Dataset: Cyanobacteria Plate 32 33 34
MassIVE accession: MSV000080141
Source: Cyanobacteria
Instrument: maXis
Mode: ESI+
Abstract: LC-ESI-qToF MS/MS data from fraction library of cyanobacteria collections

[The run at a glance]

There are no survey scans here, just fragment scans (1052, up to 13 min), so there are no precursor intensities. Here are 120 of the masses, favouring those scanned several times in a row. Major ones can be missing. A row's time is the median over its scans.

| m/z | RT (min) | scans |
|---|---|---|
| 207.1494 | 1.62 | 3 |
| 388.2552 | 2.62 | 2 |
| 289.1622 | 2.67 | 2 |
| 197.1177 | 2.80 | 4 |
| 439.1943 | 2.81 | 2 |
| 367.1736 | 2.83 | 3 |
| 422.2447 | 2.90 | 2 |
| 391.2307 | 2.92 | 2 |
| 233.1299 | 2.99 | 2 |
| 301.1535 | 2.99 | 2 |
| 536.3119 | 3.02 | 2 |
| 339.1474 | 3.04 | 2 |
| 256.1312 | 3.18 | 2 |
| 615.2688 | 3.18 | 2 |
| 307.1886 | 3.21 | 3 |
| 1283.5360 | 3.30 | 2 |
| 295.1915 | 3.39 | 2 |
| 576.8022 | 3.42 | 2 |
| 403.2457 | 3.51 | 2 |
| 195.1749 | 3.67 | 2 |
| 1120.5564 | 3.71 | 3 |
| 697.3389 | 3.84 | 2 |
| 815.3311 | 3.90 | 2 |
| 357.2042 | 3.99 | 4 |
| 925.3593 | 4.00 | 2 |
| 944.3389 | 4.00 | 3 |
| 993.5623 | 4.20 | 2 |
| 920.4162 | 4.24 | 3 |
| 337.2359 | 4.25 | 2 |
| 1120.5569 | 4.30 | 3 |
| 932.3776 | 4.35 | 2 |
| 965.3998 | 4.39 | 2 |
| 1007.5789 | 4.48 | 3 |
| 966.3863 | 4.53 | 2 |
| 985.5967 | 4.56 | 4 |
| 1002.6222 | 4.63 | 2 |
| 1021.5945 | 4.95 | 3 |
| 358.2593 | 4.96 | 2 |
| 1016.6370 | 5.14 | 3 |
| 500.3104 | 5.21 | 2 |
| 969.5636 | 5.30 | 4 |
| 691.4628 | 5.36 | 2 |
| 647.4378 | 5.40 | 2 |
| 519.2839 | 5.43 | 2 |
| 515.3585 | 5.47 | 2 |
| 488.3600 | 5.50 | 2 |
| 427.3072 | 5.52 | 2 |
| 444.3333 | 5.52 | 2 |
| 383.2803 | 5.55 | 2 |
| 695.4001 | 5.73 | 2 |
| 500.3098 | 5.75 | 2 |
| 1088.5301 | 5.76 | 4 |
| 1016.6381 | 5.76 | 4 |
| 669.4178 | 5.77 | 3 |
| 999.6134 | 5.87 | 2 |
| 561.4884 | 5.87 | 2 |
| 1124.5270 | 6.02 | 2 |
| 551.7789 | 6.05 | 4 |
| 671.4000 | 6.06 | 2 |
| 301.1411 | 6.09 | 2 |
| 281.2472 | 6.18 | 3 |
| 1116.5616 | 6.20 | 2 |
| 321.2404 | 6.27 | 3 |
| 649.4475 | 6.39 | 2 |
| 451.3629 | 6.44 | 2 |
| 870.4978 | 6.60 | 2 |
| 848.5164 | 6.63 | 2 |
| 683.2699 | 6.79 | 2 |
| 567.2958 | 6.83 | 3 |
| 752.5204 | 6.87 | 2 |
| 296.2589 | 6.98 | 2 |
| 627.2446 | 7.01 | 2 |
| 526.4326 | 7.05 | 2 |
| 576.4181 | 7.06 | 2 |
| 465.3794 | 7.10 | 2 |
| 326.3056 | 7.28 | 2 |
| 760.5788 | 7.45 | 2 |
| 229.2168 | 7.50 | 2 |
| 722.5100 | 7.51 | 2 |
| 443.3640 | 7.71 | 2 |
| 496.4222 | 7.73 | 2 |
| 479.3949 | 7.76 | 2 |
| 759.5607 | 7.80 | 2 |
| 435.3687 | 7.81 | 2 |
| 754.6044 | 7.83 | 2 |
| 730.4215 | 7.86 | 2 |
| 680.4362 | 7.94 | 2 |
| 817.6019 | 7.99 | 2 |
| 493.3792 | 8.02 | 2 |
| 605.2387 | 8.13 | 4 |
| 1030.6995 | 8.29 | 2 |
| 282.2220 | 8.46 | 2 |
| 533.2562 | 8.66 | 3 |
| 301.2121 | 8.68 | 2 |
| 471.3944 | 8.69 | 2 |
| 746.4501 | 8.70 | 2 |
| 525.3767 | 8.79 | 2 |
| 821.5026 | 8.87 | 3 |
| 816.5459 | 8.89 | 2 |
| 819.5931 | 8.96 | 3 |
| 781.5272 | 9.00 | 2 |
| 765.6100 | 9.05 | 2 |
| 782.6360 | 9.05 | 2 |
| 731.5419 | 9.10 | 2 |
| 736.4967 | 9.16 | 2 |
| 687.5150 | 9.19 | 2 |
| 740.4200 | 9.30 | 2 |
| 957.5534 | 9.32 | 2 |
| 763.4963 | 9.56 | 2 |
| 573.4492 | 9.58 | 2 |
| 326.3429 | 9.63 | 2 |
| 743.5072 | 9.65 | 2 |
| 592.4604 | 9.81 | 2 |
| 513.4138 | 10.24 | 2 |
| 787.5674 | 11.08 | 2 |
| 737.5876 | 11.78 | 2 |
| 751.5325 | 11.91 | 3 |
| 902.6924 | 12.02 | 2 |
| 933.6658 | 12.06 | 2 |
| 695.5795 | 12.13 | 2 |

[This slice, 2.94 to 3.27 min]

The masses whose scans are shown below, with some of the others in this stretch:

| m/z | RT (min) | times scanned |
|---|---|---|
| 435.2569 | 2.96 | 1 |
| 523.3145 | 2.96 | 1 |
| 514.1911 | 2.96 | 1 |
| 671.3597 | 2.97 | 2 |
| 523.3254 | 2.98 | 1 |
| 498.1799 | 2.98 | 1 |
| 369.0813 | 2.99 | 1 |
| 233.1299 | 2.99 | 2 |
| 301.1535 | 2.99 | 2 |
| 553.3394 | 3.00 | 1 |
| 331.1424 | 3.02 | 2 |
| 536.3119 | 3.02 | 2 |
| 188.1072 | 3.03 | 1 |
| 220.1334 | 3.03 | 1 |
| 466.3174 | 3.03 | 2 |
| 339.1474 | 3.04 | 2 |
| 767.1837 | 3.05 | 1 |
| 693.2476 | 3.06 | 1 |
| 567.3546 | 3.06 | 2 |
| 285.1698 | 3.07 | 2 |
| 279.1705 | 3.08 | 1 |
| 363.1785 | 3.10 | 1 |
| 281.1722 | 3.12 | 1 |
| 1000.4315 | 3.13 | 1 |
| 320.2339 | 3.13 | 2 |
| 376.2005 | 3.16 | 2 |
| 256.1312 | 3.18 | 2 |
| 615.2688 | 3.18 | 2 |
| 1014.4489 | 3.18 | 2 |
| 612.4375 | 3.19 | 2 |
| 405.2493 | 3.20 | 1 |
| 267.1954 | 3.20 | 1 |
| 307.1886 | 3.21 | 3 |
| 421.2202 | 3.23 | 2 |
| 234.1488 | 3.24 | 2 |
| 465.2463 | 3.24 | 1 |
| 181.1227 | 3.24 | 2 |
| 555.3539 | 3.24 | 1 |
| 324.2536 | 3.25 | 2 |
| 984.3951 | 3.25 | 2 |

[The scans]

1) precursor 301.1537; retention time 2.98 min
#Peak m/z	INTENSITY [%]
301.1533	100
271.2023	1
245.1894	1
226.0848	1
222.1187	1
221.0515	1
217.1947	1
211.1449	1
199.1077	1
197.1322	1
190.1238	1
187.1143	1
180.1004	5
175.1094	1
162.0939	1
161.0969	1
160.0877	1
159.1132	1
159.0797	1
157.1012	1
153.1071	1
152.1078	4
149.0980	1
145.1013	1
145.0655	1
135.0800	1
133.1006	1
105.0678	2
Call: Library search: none. No confident formula. By mass alone: 157.1012 C12H13+, 152.1078 C9H14NO+, 145.1013 C11H13+, 133.1006 C10H13+.

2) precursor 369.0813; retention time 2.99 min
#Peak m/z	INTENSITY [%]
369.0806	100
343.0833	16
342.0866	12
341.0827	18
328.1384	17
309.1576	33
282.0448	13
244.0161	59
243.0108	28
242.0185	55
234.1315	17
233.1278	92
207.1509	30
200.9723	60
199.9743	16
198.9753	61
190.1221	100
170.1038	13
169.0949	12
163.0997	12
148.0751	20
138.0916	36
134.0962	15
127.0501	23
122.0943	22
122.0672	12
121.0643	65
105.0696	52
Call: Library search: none. No confident formula. By mass alone: 138.0916 C8H12NO+, 134.0962 C9H12N+, 105.0696 C8H9+.

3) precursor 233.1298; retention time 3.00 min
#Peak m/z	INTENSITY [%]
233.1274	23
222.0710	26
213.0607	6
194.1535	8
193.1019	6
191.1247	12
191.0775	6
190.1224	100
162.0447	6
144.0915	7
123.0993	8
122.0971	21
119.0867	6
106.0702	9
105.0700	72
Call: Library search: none. Candidate ion formulas, none certain: C13H17N2O2+, score 0.26. Mass differences fit HNCO to 190.1224. By mass alone: 122.0971 C8H12N+, 105.0700 C8H9+.

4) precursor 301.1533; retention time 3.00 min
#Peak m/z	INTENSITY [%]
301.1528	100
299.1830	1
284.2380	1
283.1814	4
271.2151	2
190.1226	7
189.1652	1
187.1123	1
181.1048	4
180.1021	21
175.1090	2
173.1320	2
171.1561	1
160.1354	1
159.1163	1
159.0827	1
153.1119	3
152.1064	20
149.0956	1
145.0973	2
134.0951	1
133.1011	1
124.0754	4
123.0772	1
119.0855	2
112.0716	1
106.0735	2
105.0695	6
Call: Tentatively santacruzamate A, CCOC(=O)NCCCC(=O)NCCc1ccccc1 (C15H22N2O3, [M+Na]+). This ion alone may not settle the call. (p = 0.64).
Annotated peaks:
  m/z 105.0695 C8H9+ loss of C7H13N2NaO3
  m/z 119.0855 C9H11+ loss of C6H11N2NaO3
  m/z 124.0754 C7H10NO+ loss of C8H12NNaO2
  m/z 133.1011 C10H13+ loss of C5H9N2NaO3
  m/z 145.0973 C6H13N2O2+ loss of C9H9NaO
  m/z 149.0956 C10H13O+ loss of C5H9N2NaO2
  m/z 152.1064 C9H14NO+ loss of C6H8NNaO2
  m/z 159.1163 C12H15+ loss of C3H7N2NaO3
  m/z 173.1320 C13H17+ loss of C2H5N2NaO3
  m/z 175.1090 C10H16NaO+ loss of C5H6N2O2
  m/z 180.1021 C10H14NO2+ loss of C5H8NNaO
  m/z 187.1123 C13H15O+ loss of C2H7N2NaO2
  m/z 190.1226 C12H16NO+ loss of C3H6NNaO2
  m/z 301.1528 C15H22N2NaO3+ (precursor)

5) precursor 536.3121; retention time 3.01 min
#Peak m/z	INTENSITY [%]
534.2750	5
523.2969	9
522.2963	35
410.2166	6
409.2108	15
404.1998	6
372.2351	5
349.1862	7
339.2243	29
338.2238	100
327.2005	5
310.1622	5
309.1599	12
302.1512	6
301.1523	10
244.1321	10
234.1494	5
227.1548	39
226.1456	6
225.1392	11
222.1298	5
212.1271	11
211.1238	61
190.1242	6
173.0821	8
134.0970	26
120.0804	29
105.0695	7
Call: Ion formula C31H42N3O5+; adduct and structure open. This ion alone may not settle the call. (p = 0.95).
Annotated peaks:
  m/z 105.0695 C8H9+
  m/z 120.0804 C8H10N+
  m/z 134.0970 C9H12N+
  m/z 211.1238 C14H15N2+
  m/z 225.1392 C15H17N2+
  m/z 227.1548 C15H19N2+
  m/z 234.1494 C14H20NO2+
  m/z 244.1321 C15H18NO2+
  m/z 301.1523 C17H21N2O3+
  m/z 309.1599 C19H21N2O2+
  m/z 404.1998 C29H26NO+
  m/z 409.2108 C24H29N2O4+ loss of C7H13NO
  m/z 522.2963 C30H40N3O5+ loss of CH2

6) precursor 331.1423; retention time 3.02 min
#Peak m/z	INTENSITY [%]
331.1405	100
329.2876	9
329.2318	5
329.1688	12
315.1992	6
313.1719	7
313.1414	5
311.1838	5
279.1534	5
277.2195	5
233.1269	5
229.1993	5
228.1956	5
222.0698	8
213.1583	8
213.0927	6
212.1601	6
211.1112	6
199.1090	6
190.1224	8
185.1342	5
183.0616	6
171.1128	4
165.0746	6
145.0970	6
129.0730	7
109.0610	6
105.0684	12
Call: Ion formula probably C19H20N2NaO2+. This ion alone may not settle the call.

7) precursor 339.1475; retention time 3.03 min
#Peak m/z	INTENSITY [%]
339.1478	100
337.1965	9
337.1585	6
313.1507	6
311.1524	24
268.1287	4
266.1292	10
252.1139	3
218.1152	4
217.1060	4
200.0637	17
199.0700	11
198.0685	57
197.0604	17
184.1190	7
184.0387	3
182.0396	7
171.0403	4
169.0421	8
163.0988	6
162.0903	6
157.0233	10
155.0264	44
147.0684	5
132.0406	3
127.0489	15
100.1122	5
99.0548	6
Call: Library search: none. No confident formula. Mass differences fit CO to 311.1524. By mass alone: 100.1122 C6H14N+, 99.0548 C4H7N2O+.

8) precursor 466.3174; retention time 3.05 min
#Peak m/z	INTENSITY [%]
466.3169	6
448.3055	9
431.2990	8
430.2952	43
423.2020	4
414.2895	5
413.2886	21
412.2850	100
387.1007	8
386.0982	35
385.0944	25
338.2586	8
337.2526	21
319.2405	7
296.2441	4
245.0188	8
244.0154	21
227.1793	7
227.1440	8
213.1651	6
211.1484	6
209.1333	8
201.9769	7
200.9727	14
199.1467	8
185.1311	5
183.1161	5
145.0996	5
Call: [M+H]+ of C26H43NO6, probably glycocholic acid, CC(CCC(=O)NCC(=O)O)C1CCC2C3C(O)CC4CC(O)CCC4(C)C3CC(O)C12C. (p = 0.86). Likely class: Steroids and steroid derivatives.
Annotated peaks:
  m/z 183.1161 C14H15+
  m/z 185.1311 C14H17+
  m/z 199.1467 C15H19+
  m/z 209.1333 C16H17+
  m/z 211.1484 C16H19+
  m/z 227.1440 C16H19O+
  m/z 227.1793 C17H23+
  m/z 319.2405 C24H31+
  m/z 337.2526 C24H33O+
  m/z 412.2850 C26H38NO3+ loss of 3 H2O
  m/z 430.2952 C26H40NO4+ loss of 2 H2O
  m/z 448.3055 C26H42NO5+ loss of H2O
  m/z 466.3169 C26H44NO6+ (precursor)
Candidates for C26H43NO6 [M+H]+, with the chance of each:
  glycocholic acid, CC(CCC(=O)NCC(=O)O)C1CCC2C3C(O)CC4CC(O)CCC4(C)C3CC(O)C12C, p=86%
  something else, p=14%

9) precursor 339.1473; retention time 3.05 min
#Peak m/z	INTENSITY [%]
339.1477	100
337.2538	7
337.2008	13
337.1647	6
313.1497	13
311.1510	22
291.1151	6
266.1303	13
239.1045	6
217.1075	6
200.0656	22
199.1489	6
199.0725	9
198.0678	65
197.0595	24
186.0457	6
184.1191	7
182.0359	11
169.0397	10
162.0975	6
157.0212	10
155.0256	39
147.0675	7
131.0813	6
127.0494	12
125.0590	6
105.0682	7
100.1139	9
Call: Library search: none. No confident formula. Mass differences fit CO to 311.1510. By mass alone: 127.0494 C5H7N2O2+.

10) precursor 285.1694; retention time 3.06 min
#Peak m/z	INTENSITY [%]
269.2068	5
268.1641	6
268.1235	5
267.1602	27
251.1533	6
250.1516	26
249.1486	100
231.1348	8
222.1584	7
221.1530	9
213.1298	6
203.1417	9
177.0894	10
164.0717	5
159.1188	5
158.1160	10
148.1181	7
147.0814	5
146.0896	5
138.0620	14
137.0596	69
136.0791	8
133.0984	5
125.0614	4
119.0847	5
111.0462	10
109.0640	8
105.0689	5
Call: Likely formula C15H24O5 ([M+H]+, ion C15H25O5+). (p = 0.83).
Annotated peaks:
  m/z 105.0689 C8H9+ loss of C7H16O5
  m/z 109.0640 C7H9O+ loss of C8H16O4
  m/z 119.0847 C9H11+ loss of C6H14O5
  m/z 137.0596 C8H9O2+ loss of C7H16O3
  m/z 147.0814 C10H11O+
  m/z 203.1417 C14H19O+
  m/z 221.1530 C14H21O2+ loss of CH2O2 + H2O
  m/z 249.1486 C15H21O3+ loss of 2 H2O
  m/z 267.1602 C15H23O4+ loss of H2O

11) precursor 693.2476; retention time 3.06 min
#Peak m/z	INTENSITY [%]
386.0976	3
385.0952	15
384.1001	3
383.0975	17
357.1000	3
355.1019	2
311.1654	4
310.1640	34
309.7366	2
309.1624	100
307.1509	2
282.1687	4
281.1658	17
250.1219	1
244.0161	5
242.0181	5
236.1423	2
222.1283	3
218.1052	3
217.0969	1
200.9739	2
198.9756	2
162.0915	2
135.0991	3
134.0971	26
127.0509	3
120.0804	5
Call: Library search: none. No confident formula. By mass alone: 134.0971 C9H12N+, 120.0804 C8H10N+.

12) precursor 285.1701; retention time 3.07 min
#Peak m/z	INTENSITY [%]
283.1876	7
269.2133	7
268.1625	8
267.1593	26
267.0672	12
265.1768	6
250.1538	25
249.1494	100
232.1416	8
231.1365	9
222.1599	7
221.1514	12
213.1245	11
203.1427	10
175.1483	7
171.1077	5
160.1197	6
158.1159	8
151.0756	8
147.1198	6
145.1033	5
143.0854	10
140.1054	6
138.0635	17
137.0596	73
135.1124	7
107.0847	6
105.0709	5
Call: Likely formula C15H24O5 ([M+H]+, ion C15H25O5+). (p = 0.83).
Annotated peaks:
  m/z 107.0847 C8H11+ loss of C7H14O5
  m/z 137.0596 C8H9O2+ loss of C7H16O3
  m/z 143.0854 C11H11+
  m/z 151.0756 C9H11O2+ loss of C6H14O3
  m/z 175.1483 C13H19+ loss of C2H6O5
  m/z 203.1427 C14H19O+
  m/z 231.1365 C15H19O2+ loss of 3 H2O
  m/z 249.1494 C15H21O3+ loss of 2 H2O
  m/z 267.1593 C15H23O4+ loss of H2O

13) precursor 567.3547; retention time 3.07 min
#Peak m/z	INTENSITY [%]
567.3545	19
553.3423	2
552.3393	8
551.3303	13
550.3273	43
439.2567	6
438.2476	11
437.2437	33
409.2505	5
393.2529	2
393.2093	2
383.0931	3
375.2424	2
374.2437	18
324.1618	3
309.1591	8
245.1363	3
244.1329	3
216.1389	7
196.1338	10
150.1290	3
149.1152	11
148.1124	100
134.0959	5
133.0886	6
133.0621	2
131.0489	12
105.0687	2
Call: Ion formula probably C32H47N4O5+. (p = 0.67).
Annotated peaks:
  m/z 131.0489 C9H7O+
  m/z 134.0959 C9H12N+
  m/z 148.1124 C10H14N+
  m/z 196.1338 C11H18NO2+
  m/z 216.1389 C14H18NO+
  m/z 309.1591 C19H21N2O2+
  m/z 374.2437 C21H32N3O3+ loss of C11H15NO2
  m/z 437.2437 C26H33N2O4+ loss of C6H14N2O
  m/z 439.2567 C26H35N2O4+ loss of C6H12N2O
  m/z 550.3273 C32H44N3O5+ loss of NH3
  m/z 567.3545 C32H47N4O5+ (precursor)

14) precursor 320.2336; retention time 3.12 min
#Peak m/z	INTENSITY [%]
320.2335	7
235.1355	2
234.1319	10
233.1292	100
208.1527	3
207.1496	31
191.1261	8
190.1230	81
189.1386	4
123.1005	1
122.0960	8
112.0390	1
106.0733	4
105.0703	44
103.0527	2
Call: Likely formula C18H29N3O2 ([M+H]+, ion C18H30N3O2+). (p = 0.98).
Annotated peaks:
  m/z 105.0703 C8H9+
  m/z 122.0960 C8H12N+ loss of C10H18N2O2
  m/z 190.1230 C12H16NO+ loss of C6H14N2O
  m/z 207.1496 C12H19N2O+ loss of C6H11NO
  m/z 233.1292 C13H17N2O2+ loss of C5H13N
  m/z 320.2335 C18H30N3O2+ (precursor)

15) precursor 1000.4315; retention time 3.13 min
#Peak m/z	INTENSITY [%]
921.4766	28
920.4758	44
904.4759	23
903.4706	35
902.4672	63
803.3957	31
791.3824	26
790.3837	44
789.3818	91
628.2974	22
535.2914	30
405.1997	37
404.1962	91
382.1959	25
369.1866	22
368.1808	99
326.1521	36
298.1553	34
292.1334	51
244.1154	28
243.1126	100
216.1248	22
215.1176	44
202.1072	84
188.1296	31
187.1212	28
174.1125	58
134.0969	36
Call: Ion formula probably C47H66N7O15S+. This scan alone may not settle the call. (p = 0.72).
Annotated peaks:
  m/z 134.0969 C9H12N+
  m/z 174.1125 C8H16NO3+
  m/z 188.1296 C12H16N2+•
  m/z 215.1176 C13H15N2O+
  m/z 216.1248 C11H14N5+
  m/z 902.4672 C47H64N7O11+ loss of H2O4S
  m/z 903.4706 C47H65N7O11+•
  m/z 904.4759 C47H66N7O11+ loss of O4S
  m/z 920.4758 C47H66N7O12+ loss of SO3

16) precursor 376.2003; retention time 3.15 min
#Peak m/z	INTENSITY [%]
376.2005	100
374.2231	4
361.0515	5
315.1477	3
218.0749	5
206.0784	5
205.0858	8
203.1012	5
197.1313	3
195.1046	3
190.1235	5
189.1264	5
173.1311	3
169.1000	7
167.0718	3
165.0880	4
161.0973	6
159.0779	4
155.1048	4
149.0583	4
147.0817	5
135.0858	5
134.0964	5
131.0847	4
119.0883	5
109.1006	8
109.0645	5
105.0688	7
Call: Likely formula C21H27N3O2 ([M+Na]+, ion C21H27N3NaO2+). This ion alone may not settle the call. (p = 0.88).
Annotated peaks:
  m/z 105.0688 C8H9+
  m/z 109.0645 C7H9O+
  m/z 109.1006 C8H13+
  m/z 131.0847 C10H11+
  m/z 134.0964 C9H12N+
  m/z 149.0583 C7H7N3O+•
  m/z 155.1048 C7H16NaO2+
  m/z 159.0779 C9H12NaO+
  m/z 165.0880 C8H14NaO2+
  m/z 167.0718 C12H9N+•
  m/z 169.1000 C13H13+
  m/z 189.1264 C13H17O+ loss of C8H10N3NaO
  m/z 190.1235 C12H16NO+ loss of C9H11N2NaO
  m/z 195.1046 C14H13N+•
  m/z 197.1313 C15H17+ loss of C6H10N3NaO2
  m/z 205.0858 C13H12NNa+•
  m/z 315.1477 C19H20N2NaO+ loss of C2H7NO
  m/z 376.2005 C21H27N3NaO2+ (precursor)

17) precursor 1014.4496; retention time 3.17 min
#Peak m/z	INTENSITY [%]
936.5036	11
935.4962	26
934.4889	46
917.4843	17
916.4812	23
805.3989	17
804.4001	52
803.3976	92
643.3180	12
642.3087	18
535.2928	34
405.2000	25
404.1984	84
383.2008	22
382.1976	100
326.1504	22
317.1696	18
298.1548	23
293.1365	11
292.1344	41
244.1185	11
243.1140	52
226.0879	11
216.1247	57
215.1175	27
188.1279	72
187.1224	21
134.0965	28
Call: Likely formula C48H67N7O15S ([M+H]+, ion C48H68N7O15S+). (p = 0.84).
Annotated peaks:
  m/z 134.0965 C9H12N+
  m/z 187.1224 C12H15N2+
  m/z 188.1279 C9H18NO3+
  m/z 215.1175 C13H15N2O+
  m/z 216.1247 C11H14N5+
  m/z 916.4812 C48H66N7O11+ loss of H2O4S
  m/z 917.4843 C48H67N7O11+•
  m/z 934.4889 C48H68N7O12+ loss of SO3

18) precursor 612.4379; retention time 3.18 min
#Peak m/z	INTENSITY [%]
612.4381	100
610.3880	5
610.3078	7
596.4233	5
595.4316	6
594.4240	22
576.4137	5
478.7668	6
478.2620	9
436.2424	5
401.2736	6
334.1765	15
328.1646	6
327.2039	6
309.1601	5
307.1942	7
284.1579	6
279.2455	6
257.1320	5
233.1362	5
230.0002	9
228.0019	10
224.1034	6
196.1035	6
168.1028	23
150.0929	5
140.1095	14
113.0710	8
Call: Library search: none. No confident formula. Mass differences fit H2O to 594.4240, 2 H2O to 576.4137. By mass alone: 168.1028 C9H14NO2+, 113.0710 C5H9N2O+.

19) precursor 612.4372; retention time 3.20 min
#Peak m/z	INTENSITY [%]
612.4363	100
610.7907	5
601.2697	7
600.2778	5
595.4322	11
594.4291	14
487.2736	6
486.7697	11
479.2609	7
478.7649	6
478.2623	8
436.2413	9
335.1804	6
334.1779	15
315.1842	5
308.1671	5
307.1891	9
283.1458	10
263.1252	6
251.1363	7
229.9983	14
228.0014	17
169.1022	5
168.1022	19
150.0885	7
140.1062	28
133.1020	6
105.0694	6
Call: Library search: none. No confident formula. By mass alone: 169.1022 C13H13+, 133.1020 C10H13+, 105.0694 C8H9+.

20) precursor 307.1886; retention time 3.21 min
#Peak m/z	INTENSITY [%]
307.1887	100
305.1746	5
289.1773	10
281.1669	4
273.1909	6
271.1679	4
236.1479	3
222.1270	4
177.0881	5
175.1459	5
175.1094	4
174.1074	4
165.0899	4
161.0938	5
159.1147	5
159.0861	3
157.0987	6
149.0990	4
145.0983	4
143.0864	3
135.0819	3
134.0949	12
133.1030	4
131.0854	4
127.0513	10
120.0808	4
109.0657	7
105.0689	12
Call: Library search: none. No confident formula. Mass differences fit H2O to 289.1773, 2 H2O to 271.1679, C5H8O4 to 175.1459. By mass alone: 131.0854 C10H11+, 120.0808 C8H10N+, 109.0657 C7H9O+.

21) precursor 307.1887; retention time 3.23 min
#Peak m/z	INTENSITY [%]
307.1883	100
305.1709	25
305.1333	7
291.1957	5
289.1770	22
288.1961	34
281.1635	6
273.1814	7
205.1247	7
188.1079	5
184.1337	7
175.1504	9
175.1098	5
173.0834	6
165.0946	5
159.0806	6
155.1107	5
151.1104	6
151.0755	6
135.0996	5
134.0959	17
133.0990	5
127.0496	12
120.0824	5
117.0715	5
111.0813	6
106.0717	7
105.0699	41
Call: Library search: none. No confident formula. Mass differences fit H2O to 289.1770. By mass alone: 134.0959 C9H12N+, 111.0813 C7H11O+, 105.0699 C8H9+.

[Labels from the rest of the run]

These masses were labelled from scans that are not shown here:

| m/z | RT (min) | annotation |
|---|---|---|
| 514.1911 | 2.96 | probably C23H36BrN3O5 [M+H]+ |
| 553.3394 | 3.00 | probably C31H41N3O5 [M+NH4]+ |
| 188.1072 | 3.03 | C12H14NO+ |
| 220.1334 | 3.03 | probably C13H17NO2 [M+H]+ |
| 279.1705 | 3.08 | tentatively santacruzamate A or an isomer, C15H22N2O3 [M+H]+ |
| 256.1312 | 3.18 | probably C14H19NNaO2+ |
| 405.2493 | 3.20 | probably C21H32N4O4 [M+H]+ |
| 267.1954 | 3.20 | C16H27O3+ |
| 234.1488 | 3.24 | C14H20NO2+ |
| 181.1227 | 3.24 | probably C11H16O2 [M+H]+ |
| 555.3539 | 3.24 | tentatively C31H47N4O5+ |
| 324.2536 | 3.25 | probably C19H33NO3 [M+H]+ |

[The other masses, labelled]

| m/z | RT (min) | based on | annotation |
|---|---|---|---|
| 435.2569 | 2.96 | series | likely a PEG-type polymer or detergent, in a series with steps of C2H4O |
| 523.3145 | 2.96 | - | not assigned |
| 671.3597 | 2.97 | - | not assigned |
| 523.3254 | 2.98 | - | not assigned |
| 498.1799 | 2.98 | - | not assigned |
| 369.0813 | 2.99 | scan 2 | not assigned |
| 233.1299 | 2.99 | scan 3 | not assigned |
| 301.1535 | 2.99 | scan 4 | tentatively santacruzamate A, C15H22N2O3 [M+Na]+ |
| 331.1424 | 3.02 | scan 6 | tentatively C19H20N2NaO2+ |
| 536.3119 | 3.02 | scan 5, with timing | probably [M+H]+ of the molecule that gives 553.3394 (C31H41N3O5) |
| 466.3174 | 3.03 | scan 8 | likely glycocholic acid, C26H43NO6 [M+H]+ |
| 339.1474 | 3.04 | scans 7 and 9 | not assigned |
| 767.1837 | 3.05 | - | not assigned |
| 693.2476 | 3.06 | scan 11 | not assigned |
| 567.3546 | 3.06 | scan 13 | tentatively C32H47N4O5+ |
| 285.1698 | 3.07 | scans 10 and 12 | probably C15H24O5 [M+H]+ |
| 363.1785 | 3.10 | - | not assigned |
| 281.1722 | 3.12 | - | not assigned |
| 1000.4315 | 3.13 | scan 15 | tentatively C47H66N7O15S+ |
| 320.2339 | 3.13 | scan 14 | probably C18H29N3O2 [M+H]+ |
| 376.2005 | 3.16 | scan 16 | probably C21H27N3O2 [M+Na]+ |
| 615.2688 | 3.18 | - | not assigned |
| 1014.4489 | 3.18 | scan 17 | probably C48H67N7O15S [M+H]+ |
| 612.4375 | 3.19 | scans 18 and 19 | not assigned |
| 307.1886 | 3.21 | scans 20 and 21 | not assigned |
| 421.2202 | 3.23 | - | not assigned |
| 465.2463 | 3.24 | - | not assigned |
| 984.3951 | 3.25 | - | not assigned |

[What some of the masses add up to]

- At 3.00 min, 2 masses probably come from one molecule, C31H41N3O5: 553.3394 [M+NH4]+ and 536.3119 [M+H]+.